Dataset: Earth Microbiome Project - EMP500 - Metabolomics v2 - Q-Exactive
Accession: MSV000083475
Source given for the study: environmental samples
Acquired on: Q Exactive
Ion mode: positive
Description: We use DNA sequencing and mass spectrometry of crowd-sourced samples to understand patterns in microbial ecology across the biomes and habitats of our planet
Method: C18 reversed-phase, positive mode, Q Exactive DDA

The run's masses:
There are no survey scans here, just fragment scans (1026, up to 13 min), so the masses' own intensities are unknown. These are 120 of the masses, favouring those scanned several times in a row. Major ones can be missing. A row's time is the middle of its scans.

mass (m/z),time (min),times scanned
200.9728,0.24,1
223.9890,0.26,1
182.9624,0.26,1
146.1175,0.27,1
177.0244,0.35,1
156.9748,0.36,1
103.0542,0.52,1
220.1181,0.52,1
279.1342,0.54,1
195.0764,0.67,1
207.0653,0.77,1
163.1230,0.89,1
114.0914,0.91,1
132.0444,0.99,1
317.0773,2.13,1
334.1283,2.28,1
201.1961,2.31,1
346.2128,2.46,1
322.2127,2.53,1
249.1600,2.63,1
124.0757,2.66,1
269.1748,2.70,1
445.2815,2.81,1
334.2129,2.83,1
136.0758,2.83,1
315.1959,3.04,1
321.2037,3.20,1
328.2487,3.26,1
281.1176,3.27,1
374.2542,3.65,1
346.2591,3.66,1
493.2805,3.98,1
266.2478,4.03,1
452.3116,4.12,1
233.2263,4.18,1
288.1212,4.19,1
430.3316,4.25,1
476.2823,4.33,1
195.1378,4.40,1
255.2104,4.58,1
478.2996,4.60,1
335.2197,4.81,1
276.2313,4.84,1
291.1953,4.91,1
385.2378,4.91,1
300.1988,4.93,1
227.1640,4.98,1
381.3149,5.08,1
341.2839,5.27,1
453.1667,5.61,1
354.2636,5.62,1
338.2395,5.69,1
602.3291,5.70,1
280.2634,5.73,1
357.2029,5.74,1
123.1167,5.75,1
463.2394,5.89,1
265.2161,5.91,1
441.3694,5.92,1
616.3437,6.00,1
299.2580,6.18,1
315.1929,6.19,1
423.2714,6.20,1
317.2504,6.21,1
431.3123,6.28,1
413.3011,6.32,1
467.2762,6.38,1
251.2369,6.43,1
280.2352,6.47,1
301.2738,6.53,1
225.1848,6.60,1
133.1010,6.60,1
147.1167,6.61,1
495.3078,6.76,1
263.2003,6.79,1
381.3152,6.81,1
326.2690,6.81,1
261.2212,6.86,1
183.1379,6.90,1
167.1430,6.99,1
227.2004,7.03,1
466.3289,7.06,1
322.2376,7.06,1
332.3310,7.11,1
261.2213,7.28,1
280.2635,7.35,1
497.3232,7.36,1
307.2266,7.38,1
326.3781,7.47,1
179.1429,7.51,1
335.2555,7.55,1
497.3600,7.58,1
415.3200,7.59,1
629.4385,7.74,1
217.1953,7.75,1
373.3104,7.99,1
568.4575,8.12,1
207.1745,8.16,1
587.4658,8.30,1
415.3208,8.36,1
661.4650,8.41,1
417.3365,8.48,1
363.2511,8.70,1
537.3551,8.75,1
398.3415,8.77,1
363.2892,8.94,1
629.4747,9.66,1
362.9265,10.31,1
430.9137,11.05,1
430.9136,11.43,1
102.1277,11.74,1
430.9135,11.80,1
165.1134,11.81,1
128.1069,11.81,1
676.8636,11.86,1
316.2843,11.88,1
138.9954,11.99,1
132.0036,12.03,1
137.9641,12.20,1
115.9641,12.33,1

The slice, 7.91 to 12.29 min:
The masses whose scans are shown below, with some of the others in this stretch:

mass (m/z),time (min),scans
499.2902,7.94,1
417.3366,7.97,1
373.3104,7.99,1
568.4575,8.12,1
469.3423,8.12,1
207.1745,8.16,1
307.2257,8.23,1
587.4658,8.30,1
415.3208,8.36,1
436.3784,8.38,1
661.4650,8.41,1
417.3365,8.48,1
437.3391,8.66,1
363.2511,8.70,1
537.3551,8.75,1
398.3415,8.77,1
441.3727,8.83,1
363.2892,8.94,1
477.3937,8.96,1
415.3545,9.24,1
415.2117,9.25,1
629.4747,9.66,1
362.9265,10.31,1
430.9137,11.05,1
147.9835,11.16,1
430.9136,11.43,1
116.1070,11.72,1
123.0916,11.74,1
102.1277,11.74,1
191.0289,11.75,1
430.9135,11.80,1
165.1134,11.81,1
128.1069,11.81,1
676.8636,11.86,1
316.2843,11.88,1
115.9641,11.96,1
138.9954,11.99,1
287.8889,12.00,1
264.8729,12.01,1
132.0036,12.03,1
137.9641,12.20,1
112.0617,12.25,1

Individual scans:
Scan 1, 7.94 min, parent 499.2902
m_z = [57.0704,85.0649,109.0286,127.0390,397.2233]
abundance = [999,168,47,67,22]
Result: Ion formula C26H43O9+; adduct and structure open. Estimated probability 0.90. Class: Carboxylic acids and derivatives.
Peak formulas, by exact mass: 57.0704 = C4H9+; 85.0649 = C5H9O+; 109.0286 = C6H5O2+; 127.0390 = C6H7O3+

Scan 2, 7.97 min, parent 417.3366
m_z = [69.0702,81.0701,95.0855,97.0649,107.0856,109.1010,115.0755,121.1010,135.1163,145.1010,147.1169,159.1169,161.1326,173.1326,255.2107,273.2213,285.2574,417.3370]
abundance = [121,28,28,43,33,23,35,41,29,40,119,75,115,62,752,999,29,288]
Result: Putatively Tigogenin (C27H44O3, [M+H]+): CC1CCC2(OC1)OC1CC3C4CCC5CC(O)CCC5(C)C4CCC3(C)C1C2C. Belongs to Lipids and lipid-like molecules / Prenol lipids.
Peak formulas, by exact mass: 69.0702 = C5H9+; 81.0701 = C6H9+; 95.0855 = C7H11+; 97.0649 = C6H9O+; 109.1010 = C8H13+; 115.0755 = C6H11O2+; 135.1163 = C10H15+; 145.1010 = C11H13+; 147.1169 = C11H15+; 159.1169 = C12H15+; 161.1326 = C12H17+; 173.1326 = C13H17+; 255.2107 = C19H27+; 273.2213 = C19H29O+; 285.2574 = C21H33+; 417.3370 = C27H45O3+ precursor

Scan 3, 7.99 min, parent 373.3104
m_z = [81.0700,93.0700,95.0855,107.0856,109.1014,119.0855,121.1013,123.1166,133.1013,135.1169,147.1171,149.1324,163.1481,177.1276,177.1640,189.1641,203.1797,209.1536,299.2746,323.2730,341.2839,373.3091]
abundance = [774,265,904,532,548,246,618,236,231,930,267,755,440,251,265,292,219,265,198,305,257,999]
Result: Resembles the [M+H-H2O]+ spectrum of Lithocholic acid (CC(CCC(=O)O)C1CCC2C3CCC4CC(O)CCC4(C)C3CCC12C, m/z 359.2945); the precursor differs by +CH2. 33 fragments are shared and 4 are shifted. That gives C25H41O2+. Reads as one more CH2 (methylated form or homolog). The link is tentative.
Peak formulas, by exact mass: 81.0700 = C6H9+; 93.0700 = C7H9+; 95.0855 = C7H11+; 107.0856 = C8H11+; 109.1014 = C8H13+; 119.0855 = C9H11+; 123.1166 = C9H15+; 133.1013 = C10H13+; 135.1169 = C10H15+; 147.1171 = C11H15+; 149.1324 = C11H17+; 163.1481 = C12H19+; 177.1276 = C12H17O+; 177.1640 = C13H21+; 189.1641 = C14H21+; 203.1797 = C15H23+; 209.1536 = C13H21O2+; 323.2730 = C24H35+; 341.2839 = C24H37O+; 373.3091 = C25H41O2+ precursor

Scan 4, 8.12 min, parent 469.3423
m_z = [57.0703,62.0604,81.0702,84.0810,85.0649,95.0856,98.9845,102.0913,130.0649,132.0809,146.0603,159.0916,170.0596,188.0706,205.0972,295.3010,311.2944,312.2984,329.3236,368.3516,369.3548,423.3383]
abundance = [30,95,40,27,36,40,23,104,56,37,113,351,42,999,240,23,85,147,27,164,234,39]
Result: Ion C29H45N2O3+, likely [M+H]+ of C29H44N2O3; structure open. Estimated probability 0.94. Class: Carboxylic acids and derivatives.
Peak formulas, by exact mass: 62.0604 = C2H8NO+; 81.0702 = C6H9+; 102.0913 = C5H12NO+; 130.0649 = C9H8N+; 146.0603 = C9H8NO+; 159.0916 = C10H11N2+; 170.0596 = C11H8NO+; 188.0706 = C11H10NO2+; 205.0972 = C11H13N2O2+; 311.2944 = C20H39O2+

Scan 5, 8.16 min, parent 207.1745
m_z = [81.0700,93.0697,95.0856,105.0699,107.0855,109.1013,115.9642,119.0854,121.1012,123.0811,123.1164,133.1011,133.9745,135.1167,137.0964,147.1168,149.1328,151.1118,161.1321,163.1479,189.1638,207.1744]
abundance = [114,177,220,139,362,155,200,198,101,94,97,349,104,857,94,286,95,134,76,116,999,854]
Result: Ion formula C14H23O+; adduct and structure open. Estimated probability 1.00.
Peak formulas, by exact mass: 81.0700 = C6H9+; 93.0697 = C7H9+; 95.0856 = C7H11+; 105.0699 = C8H9+; 107.0855 = C8H11+; 109.1013 = C8H13+; 119.0854 = C9H11+; 123.0811 = C8H11O+; 123.1164 = C9H15+; 133.1011 = C10H13+; 135.1167 = C10H15+; 137.0964 = C9H13O+; 147.1168 = C11H15+; 149.1328 = C11H17+; 151.1118 = C10H15O+; 161.1321 = C12H17+; 163.1479 = C12H19+; 189.1638 = C14H21+; 207.1744 = C14H23O+ precursor

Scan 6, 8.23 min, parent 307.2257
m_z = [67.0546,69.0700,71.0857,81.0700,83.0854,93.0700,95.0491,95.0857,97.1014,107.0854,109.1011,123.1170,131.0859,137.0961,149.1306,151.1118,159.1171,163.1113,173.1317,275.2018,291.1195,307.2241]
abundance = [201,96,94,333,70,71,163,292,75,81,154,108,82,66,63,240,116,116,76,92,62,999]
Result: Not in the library, but it fragments like FA 18:3 methyl ester offset by +13.9793 = +O -H2. 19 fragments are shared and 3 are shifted. Formula C19H30O3, [M+H]+. The formula is firmer than the structure.
Peak formulas, by exact mass: 67.0546 = C5H7+; 69.0700 = C5H9+; 71.0857 = C5H11+; 81.0700 = C6H9+; 83.0854 = C6H11+; 93.0700 = C7H9+; 95.0491 = C6H7O+; 95.0857 = C7H11+; 97.1014 = C7H13+; 107.0854 = C8H11+; 109.1011 = C8H13+; 123.1170 = C9H15+; 131.0859 = C10H11+; 137.0961 = C9H13O+; 151.1118 = C10H15O+; 159.1171 = C12H15+; 163.1113 = C11H15O+; 173.1317 = C13H17+; 307.2241 = C19H31O3+ precursor

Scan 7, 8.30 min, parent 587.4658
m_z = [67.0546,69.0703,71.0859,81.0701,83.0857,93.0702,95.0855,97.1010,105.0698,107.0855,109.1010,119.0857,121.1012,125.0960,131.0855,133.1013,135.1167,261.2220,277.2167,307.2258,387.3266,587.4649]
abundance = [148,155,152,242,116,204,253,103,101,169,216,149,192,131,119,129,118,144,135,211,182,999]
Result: Level 3: related to DG 36:6, with -C2H2 (-26.0157 Da). (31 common, 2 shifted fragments) Ion C37H63O5+, neutral C37H62O5. Probably C2H2 fewer; the site is not known. Treat the relationship as a lead only.
Peak formulas, by exact mass: 67.0546 = C5H7+; 69.0703 = C5H9+; 71.0859 = C5H11+; 81.0701 = C6H9+; 83.0857 = C6H11+; 93.0702 = C7H9+; 95.0855 = C7H11+; 97.1010 = C7H13+; 105.0698 = C8H9+; 107.0855 = C8H11+; 109.1010 = C8H13+; 119.0857 = C9H11+; 131.0855 = C10H11+; 133.1013 = C10H13+; 135.1167 = C10H15+; 261.2220 = C18H29O+; 587.4649 = C37H63O5+ precursor

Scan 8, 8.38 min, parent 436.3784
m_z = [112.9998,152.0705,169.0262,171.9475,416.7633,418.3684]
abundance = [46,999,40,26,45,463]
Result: Ion formula C27H50NO3+; adduct and structure open. Estimated probability 0.96.
Peak formulas, by exact mass: 152.0705 = C8H10NO2+; 418.3684 = C27H48NO2+

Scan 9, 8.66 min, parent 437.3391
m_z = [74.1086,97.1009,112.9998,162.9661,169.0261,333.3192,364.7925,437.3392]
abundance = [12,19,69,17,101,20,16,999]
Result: Ion formula C28H46NaO2+; adduct and structure open. This ion alone may not settle the call. Estimated probability 0.95.
Peak formulas, by exact mass: 97.1009 = C7H13+; 169.0261 = C9H6NaO2+; 437.3392 = C28H46NaO2+ precursor

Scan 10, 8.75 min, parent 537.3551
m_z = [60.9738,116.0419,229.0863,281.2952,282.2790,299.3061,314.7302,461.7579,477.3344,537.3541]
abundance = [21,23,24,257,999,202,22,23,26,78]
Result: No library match. No confident formula.

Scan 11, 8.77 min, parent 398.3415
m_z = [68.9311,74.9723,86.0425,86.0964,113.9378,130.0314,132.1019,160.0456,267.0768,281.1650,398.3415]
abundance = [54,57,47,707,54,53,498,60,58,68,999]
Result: Ion C27H44NO+, likely [M+H]+ of C27H43NO; structure open. This scan alone may not settle the call. Estimated probability 0.76.
Peak formulas, by exact mass: 86.0964 = C5H12N+; 398.3415 = C27H44NO+ precursor

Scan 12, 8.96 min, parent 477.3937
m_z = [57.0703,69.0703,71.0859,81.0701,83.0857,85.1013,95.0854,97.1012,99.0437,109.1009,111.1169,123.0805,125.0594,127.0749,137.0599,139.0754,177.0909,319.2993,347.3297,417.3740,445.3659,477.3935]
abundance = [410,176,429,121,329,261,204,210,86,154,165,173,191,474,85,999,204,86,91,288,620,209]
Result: Ion formula C30H53O4+; adduct and structure open. Estimated probability 0.98.
Peak formulas, by exact mass: 57.0703 = C4H9+; 69.0703 = C5H9+; 71.0859 = C5H11+; 81.0701 = C6H9+; 83.0857 = C6H11+; 85.1013 = C6H13+; 95.0854 = C7H11+; 97.1012 = C7H13+; 99.0437 = C5H7O2+; 109.1009 = C8H13+; 111.1169 = C8H15+; 123.0805 = C8H11O+; 125.0594 = C7H9O2+; 127.0749 = C7H11O2+; 137.0599 = C8H9O2+; 139.0754 = C8H11O2+; 177.0909 = C11H13O2+; 319.2993 = C22H39O+; 347.3297 = C24H43O+; 417.3740 = C28H49O2+; 445.3659 = C29H49O3+; 477.3935 = C30H53O4+ precursor

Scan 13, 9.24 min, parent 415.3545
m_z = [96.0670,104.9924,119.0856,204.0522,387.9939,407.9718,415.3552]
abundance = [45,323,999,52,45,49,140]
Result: Ion formula C26H48NaO2+; adduct and structure open. This ion alone may not settle the call. Estimated probability 0.95.
Peak formulas, by exact mass: 119.0856 = C9H11+; 415.3552 = C26H48NaO2+ precursor

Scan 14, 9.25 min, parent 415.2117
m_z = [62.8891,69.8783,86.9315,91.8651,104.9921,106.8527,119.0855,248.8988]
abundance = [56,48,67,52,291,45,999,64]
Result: Ion formula probably C24H31O6+. Estimated probability 0.71.
Peak formulas, by exact mass: 119.0855 = C9H11+

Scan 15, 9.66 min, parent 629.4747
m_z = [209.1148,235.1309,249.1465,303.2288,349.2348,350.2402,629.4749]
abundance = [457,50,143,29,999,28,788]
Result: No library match. Tentative formulas, best first: C37H66NaO6+, score 0.17.

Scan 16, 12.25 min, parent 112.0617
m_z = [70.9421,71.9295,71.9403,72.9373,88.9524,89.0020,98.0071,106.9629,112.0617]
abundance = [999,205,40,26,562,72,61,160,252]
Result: Ion formula probably C3H6N5+. Some main peaks are unassigned, so the spectrum may be mixed.

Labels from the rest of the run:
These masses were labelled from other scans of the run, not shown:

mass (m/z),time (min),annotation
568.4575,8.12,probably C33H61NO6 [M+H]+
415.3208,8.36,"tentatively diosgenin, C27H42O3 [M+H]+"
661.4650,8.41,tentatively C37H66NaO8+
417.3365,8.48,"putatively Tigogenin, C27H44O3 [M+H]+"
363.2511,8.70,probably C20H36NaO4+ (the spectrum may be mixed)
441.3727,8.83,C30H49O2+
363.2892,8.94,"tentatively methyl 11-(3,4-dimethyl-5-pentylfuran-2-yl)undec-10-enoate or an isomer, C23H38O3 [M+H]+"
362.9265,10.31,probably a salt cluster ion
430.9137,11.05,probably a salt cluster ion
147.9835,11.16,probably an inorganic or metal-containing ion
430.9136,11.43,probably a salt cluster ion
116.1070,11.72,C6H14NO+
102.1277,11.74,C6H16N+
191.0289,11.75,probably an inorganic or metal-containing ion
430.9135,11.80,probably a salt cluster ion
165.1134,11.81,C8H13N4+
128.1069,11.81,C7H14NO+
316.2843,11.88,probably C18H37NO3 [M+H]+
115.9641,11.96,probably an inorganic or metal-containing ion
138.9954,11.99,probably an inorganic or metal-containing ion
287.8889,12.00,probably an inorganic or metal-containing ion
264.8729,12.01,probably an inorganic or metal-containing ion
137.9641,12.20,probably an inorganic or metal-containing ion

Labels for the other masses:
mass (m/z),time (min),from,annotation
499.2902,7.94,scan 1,C26H43O9+
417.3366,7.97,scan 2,"putatively Tigogenin, C27H44O3 [M+H]+"
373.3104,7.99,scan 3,C25H41O2+
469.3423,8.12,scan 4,probably C29H44N2O3 [M+H]+
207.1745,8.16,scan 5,C14H23O+
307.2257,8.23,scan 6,probably C19H30O3 [M+H]+
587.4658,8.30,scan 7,C37H63O5+
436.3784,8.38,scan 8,C27H50NO3+
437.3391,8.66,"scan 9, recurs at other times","probably C28H46NaO2+ (perhaps background, or a peak's tail)"
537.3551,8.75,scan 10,unlabelled
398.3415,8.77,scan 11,probably C27H43NO [M+H]+
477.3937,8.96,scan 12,C30H53O4+
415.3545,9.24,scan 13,probably C26H48NaO2+
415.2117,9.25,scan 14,tentatively C24H31O6+
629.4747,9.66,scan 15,unlabelled
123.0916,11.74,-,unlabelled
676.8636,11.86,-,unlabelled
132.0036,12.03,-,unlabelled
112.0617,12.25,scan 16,tentatively C3H6N5+ (the spectrum may be mixed)